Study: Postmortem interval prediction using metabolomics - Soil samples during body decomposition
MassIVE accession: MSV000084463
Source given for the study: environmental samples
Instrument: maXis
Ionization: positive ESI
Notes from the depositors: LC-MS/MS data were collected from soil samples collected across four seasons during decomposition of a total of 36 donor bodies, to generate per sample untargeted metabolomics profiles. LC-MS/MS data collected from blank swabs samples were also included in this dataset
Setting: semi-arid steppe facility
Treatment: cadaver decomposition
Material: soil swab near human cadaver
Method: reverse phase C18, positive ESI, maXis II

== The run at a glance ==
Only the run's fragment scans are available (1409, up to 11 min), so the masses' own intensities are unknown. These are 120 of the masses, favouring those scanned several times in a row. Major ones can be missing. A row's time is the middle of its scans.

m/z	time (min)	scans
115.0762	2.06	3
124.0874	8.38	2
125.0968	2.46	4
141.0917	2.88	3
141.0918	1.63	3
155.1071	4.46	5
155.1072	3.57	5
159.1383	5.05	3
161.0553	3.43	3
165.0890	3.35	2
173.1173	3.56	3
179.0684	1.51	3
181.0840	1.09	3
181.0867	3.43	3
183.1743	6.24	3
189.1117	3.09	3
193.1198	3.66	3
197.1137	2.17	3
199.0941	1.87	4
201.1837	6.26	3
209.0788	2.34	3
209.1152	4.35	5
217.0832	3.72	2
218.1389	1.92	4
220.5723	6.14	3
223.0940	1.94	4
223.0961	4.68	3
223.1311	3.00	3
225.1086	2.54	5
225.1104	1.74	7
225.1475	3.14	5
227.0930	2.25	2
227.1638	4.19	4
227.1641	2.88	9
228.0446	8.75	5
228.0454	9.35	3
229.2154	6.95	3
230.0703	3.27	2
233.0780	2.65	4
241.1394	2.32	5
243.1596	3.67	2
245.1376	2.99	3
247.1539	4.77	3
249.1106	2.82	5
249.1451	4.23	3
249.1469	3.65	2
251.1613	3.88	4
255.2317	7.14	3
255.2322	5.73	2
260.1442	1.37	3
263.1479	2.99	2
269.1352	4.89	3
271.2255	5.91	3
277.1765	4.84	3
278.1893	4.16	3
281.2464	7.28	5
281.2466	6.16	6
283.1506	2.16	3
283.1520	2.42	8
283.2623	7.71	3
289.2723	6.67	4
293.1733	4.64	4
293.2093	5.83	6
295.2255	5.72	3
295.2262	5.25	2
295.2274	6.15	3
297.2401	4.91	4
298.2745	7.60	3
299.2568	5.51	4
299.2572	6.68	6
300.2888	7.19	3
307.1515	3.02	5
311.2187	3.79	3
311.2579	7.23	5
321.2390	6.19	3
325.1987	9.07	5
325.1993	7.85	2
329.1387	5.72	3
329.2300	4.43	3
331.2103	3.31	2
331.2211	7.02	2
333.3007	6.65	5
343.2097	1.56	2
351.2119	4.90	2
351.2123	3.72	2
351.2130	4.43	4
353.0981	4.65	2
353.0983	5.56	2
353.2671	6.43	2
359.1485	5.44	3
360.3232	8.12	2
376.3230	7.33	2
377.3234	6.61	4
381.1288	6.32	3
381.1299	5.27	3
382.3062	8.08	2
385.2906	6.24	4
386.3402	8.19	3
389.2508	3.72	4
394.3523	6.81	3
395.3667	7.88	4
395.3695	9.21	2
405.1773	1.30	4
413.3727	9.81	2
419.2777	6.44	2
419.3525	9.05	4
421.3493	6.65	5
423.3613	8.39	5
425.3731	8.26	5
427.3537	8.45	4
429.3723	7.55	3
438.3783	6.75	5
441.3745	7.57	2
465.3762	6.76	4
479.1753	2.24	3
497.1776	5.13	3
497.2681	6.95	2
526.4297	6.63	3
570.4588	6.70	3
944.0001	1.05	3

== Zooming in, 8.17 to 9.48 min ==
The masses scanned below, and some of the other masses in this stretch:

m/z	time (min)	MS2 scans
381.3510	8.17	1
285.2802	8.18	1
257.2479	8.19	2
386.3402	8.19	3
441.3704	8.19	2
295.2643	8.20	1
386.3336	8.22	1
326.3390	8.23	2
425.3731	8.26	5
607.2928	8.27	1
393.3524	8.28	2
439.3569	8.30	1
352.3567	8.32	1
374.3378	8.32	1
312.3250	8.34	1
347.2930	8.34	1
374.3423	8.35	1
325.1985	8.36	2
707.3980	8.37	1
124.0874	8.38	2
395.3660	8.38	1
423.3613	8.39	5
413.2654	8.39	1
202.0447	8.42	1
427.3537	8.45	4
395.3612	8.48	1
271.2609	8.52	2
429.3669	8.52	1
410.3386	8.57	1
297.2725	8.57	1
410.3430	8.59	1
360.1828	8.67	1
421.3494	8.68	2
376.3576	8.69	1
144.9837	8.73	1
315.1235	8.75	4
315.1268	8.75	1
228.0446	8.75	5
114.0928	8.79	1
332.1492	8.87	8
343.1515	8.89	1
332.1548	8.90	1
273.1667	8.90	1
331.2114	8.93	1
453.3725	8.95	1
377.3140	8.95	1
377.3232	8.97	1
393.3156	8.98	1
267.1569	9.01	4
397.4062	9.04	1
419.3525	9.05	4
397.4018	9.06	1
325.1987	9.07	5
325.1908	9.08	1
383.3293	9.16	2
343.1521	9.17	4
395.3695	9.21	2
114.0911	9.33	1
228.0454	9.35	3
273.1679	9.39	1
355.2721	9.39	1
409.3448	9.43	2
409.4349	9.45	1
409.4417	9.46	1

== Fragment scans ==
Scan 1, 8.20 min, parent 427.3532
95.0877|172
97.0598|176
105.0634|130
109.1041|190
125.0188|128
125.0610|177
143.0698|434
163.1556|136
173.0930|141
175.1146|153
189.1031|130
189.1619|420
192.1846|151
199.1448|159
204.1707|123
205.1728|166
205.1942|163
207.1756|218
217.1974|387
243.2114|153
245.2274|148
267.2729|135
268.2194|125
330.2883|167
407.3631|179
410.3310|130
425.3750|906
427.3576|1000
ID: Tentative composition C29H47O2+. A better scan would help confirm this. Much of the strong signal is not assigned to this ion.

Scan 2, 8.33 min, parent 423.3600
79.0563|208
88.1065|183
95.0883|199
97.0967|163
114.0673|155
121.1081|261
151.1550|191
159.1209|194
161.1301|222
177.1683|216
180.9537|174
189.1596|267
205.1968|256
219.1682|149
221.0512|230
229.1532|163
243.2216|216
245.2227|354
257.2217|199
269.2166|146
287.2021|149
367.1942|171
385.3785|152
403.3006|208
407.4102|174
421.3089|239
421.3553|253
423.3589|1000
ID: Tentative composition C30H47O+. A better scan would help confirm this. Much of the strong signal is not assigned to this ion.

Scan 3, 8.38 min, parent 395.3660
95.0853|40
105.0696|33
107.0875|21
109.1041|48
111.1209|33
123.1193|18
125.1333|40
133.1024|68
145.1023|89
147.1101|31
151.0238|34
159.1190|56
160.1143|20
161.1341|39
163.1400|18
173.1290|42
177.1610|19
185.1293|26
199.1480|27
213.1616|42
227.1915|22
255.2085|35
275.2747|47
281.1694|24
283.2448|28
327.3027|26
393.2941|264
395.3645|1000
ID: Tentative composition C29H47+.

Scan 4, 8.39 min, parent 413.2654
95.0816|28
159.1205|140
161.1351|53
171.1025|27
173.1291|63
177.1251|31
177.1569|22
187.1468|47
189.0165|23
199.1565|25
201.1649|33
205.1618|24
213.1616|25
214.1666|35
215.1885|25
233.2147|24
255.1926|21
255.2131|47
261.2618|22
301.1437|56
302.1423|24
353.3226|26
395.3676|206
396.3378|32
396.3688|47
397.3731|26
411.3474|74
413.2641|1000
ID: Tentative composition C24H38NaO4+. A better scan would help confirm this.

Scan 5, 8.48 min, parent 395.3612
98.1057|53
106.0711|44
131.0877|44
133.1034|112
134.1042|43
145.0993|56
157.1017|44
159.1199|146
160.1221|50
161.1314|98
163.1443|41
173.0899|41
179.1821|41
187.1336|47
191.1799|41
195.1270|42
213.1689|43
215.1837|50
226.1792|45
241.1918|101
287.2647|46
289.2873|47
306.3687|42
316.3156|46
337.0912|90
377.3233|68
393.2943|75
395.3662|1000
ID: Tentative composition C29H47+. A better scan would help confirm this.

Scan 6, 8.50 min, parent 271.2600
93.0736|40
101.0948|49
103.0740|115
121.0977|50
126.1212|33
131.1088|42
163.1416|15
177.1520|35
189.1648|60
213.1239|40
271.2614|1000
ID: Tentative composition C17H35O2+. A better scan would help confirm this.

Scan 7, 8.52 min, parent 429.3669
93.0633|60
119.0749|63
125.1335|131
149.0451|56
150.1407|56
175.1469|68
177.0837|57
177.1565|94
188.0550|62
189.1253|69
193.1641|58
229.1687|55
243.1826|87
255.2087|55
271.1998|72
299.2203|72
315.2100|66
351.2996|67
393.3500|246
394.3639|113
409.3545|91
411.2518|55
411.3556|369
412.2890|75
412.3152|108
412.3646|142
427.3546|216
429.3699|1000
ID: Tentative composition C29H49O2+. A better scan would help confirm this.

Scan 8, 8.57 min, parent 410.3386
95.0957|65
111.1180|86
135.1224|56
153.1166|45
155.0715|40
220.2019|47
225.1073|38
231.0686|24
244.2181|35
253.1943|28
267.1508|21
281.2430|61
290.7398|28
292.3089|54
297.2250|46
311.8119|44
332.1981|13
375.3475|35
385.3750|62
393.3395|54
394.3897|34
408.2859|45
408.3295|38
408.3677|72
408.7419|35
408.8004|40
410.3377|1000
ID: Tentative composition C26H45NNaO+. This ion alone may not settle the call.

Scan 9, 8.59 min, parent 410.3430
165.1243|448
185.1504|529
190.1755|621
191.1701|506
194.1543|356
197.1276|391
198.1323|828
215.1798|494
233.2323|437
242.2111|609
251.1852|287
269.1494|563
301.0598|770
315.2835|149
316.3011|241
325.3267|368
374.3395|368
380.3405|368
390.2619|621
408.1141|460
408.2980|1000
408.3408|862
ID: Tentative composition C26H45NNaO+. This ion alone may not settle the call.

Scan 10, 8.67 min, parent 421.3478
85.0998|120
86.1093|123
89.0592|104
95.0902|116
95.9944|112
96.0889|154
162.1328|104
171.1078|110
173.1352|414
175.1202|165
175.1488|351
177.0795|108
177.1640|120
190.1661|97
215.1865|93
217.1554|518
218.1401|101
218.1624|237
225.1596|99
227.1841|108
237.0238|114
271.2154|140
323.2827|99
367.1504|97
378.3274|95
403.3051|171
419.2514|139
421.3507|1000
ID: Tentative composition C30H45O+. A better scan would help confirm this. Much of the strong signal is not assigned to this ion.

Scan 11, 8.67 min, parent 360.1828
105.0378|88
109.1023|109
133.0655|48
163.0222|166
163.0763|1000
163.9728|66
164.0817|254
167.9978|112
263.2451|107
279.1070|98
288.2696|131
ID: [M+NH4]+ of C20H22O5; best candidate, uncertain: Di(propylene glycol) dibenzoate, CC(COCC(C)OC(=O)c1ccccc1)OC(=O)c1ccccc1.
Candidates for C20H22O5 [M+NH4]+, with the chance of each:
- 0.56 Di(propylene glycol) dibenzoate, CC(COCC(C)OC(=O)c1ccccc1)OC(=O)c1ccccc1
- 0.12 2-(2-benzoyloxypropoxy)propyl benzoate, CC(COC(=O)c1ccccc1)OCC(C)OC(=O)c1ccccc1
- 0.06 2-(1-benzoyloxypropan-2-yloxy)propyl benzoate, CC(COC(=O)c1ccccc1)OC(C)COC(=O)c1ccccc1
- 0.04 3-(3-benzoyloxypropoxy)propyl benzoate, O=C(OCCCOCCCOC(=O)c1ccccc1)c1ccccc1
- 0.22 none of these
Peak formulas, by exact mass:
- 163.0763: C10H11O2+ loss of C10H15NO3
- 133.0655: C9H9O+
- 109.1023: C8H13+

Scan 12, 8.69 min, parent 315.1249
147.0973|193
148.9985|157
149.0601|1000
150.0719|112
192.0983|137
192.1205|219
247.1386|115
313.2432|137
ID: Tentative composition C18H19O5+. A better scan would help confirm this.

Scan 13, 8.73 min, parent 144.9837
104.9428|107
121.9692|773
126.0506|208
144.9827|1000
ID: Tentative composition C5H2N2NaS+.

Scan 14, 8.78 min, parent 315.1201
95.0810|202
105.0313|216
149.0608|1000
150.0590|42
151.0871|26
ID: [M+Na]+ of C16H20O5; a weak lead is 2-[2-(2-prop-2-ynoxyethoxy)ethoxy]ethyl benzoate, C#CCOCCOCCOCCOC(=O)c1ccccc1 or something close to it. A better scan would help confirm this.
Candidates for C16H20O5 [M+Na]+, with the chance of each:
- 0.23 2-[2-(2-prop-2-ynoxyethoxy)ethoxy]ethyl benzoate, C#CCOCCOCCOCCOC(=O)c1ccccc1
- 0.77 none of these
Peak formulas, by exact mass:
- 149.0608: C9H9O2+ loss of C7H11NaO3
- 105.0313: C5H6NaO+

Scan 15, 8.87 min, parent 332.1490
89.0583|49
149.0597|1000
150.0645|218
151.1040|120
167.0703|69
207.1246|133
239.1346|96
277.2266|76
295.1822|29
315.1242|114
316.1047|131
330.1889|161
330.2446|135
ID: Tentative composition C18H22NO5+.
Candidates for C18H18O5 [M+NH4]+, with the chance of each:
- 0.35 Diethylene glycol dibenzoate, O=C(OCCOCCOC(=O)c1ccccc1)c1ccccc1
- 0.65 none of these
Peak formulas, by exact mass:
- 315.1242: C18H19O5+ loss of NH3
- 167.0703: C9H11O3+ loss of C9H11NO2
- 149.0597: C9H9O2+ loss of C9H13NO3

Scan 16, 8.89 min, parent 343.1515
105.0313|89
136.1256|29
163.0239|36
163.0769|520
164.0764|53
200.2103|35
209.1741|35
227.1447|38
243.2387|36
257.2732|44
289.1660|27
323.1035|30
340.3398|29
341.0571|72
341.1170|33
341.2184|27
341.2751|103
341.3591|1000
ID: Tentative composition C20H23O5+. A better scan would help confirm this. Much of the strong signal is not assigned to this ion.

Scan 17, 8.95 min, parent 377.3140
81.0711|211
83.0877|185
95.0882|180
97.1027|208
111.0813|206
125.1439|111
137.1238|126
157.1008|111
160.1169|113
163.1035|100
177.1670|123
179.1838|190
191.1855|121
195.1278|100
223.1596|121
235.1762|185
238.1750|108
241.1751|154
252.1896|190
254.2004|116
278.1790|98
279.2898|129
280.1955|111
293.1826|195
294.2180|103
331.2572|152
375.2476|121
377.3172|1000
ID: Fragments with one fitting formula: 97.1027 C7H13+, 81.0711 C6H9+.

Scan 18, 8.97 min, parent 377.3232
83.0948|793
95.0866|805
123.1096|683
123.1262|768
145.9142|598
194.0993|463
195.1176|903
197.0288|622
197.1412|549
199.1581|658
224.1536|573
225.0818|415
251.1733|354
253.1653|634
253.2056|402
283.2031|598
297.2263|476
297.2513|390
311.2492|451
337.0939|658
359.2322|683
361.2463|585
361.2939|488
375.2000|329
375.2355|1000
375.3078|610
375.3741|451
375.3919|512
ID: Tentative composition C28H41+. A better scan would help confirm this. Much of the strong signal is not assigned to this ion.

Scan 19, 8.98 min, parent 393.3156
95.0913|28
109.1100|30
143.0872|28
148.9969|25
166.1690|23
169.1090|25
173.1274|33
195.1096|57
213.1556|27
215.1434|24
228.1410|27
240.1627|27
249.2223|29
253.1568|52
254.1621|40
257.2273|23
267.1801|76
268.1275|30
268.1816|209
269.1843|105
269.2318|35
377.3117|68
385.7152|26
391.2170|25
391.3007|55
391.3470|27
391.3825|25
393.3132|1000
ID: Tentative composition C28H41O+. A better scan would help confirm this.

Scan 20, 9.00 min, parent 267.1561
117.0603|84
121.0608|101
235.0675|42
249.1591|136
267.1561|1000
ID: Tentative composition C13H24NaO4+. A better scan would help confirm this.

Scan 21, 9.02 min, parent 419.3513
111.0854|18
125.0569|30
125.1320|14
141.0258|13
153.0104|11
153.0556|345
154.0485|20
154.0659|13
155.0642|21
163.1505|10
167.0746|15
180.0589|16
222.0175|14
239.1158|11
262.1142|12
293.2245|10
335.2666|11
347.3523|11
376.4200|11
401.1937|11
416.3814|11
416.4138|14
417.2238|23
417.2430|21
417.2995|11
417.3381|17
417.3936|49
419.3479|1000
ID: Tentative composition C27H47O3+.
Candidates for C27H46O3 [M+H]+, with the chance of each:
- 0.13 methyl 4-nonadecoxybenzoate, CCCCCCCCCCCCCCCCCCCOc1ccc(C(=O)OC)cc1
- 0.87 none of these
Peak formulas, by exact mass:
- 419.3479: precursor
- 153.0556: C8H9O3+
- 125.1320: C9H17+

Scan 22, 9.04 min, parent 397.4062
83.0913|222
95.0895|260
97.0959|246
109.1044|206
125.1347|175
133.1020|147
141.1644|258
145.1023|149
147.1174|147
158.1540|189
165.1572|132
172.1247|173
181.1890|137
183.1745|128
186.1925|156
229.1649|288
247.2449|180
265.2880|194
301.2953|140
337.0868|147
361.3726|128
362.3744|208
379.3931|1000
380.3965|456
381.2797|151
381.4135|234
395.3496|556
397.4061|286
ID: Fragments with one fitting formula: 141.1644 C10H21+.

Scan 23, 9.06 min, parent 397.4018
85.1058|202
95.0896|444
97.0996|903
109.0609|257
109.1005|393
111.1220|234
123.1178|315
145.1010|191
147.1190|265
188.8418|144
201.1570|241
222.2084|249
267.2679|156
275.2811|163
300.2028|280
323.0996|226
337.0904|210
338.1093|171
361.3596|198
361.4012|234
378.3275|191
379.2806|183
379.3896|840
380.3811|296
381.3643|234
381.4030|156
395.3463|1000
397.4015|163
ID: Tentative composition C26H53O2+. Much of the strong signal is not assigned to this ion.

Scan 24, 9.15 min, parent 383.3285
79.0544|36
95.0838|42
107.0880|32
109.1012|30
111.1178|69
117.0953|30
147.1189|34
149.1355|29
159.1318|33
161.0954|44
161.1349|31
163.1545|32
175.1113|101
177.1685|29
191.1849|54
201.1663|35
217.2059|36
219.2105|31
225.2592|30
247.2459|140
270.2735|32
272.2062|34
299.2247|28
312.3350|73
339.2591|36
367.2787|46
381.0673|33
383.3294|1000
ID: Fragments with one fitting formula: 163.1545 C6H19N4O+, 111.1178 C8H15+.

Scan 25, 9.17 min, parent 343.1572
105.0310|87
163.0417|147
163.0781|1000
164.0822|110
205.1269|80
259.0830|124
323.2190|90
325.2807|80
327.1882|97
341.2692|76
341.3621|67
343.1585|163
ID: Tentative composition C20H23O5+. A better scan would help confirm this. Much of the strong signal is not assigned to this ion.

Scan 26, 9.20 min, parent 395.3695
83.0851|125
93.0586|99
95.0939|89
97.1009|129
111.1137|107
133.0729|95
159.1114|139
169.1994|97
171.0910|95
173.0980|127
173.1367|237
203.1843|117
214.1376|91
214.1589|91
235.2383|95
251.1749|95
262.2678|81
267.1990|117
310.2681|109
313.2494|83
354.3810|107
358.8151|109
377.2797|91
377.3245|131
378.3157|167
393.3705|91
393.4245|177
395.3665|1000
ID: Tentative composition C29H47+. A better scan would help confirm this. Much of the strong signal is not assigned to this ion.

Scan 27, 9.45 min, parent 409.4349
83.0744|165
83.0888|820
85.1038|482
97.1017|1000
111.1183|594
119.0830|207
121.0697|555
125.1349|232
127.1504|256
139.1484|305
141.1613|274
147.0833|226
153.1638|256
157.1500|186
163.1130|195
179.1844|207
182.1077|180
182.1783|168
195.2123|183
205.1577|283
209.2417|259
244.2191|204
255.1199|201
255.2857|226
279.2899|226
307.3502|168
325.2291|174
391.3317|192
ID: Fragments with one fitting formula: 153.1638 C11H21+, 139.1484 C10H19+, 111.1183 C8H15+, 97.1017 C7H13+.

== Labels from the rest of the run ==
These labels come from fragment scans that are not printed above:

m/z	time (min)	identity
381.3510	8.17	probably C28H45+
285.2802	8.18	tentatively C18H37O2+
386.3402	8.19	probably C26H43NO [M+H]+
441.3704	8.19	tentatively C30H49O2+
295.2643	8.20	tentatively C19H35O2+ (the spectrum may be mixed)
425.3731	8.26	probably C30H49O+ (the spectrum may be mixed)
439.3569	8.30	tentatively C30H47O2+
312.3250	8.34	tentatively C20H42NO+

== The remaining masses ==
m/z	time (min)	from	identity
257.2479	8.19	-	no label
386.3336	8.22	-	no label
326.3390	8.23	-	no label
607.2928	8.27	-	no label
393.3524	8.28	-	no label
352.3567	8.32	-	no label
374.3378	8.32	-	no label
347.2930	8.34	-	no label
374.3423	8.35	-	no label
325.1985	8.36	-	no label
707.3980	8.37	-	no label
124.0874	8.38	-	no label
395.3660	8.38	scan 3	tentatively C29H47+
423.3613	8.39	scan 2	tentatively C30H47O+ (the spectrum may be mixed)
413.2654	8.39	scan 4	tentatively C24H38NaO4+
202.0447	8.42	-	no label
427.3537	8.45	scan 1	tentatively C29H47O2+ (the spectrum may be mixed)
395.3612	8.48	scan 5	tentatively C29H47+
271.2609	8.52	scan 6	tentatively C17H35O2+
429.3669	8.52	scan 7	tentatively C29H49O2+
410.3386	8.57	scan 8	tentatively C26H45NNaO+
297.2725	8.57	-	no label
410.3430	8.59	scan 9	tentatively C26H45NNaO+
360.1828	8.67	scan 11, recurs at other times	tentatively Di(propylene glycol) dibenzoate, C20H22O5 [M+NH4]+, usually a lab contaminant (perhaps background, or a peak's tail)
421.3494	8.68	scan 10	tentatively C30H45O+ (the spectrum may be mixed)
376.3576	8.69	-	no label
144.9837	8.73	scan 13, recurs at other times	tentatively C5H2N2NaS+ (perhaps background, or a peak's tail)
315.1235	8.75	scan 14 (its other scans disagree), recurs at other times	tentatively 2-[2-(2-prop-2-ynoxyethoxy)ethoxy]ethyl benzoate or an isomer, C16H20O5 [M+Na]+, usually a lab contaminant (perhaps background, or a peak's tail)
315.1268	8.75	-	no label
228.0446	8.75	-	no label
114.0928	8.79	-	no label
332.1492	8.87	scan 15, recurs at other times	tentatively C18H22NO5+ (perhaps background, or a peak's tail)
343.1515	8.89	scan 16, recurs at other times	tentatively C20H23O5+ (the spectrum may be mixed) (perhaps background, or a peak's tail)
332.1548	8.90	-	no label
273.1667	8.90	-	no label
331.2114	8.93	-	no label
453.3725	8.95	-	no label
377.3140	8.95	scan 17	no label
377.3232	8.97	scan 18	tentatively C28H41+ (the spectrum may be mixed)
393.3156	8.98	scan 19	tentatively C28H41O+
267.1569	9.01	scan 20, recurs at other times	tentatively C13H24NaO4+ (perhaps background, or a peak's tail)
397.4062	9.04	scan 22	no label
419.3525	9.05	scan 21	tentatively C27H47O3+
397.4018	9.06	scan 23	tentatively C26H53O2+ (the spectrum may be mixed)
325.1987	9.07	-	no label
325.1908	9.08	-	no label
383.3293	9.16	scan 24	no label
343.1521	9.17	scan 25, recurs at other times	tentatively C20H23O5+ (the spectrum may be mixed) (perhaps background, or a peak's tail)
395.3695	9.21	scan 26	tentatively C29H47+ (the spectrum may be mixed)
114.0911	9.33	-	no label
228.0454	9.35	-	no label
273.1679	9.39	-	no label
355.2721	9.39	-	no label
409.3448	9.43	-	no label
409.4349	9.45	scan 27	no label
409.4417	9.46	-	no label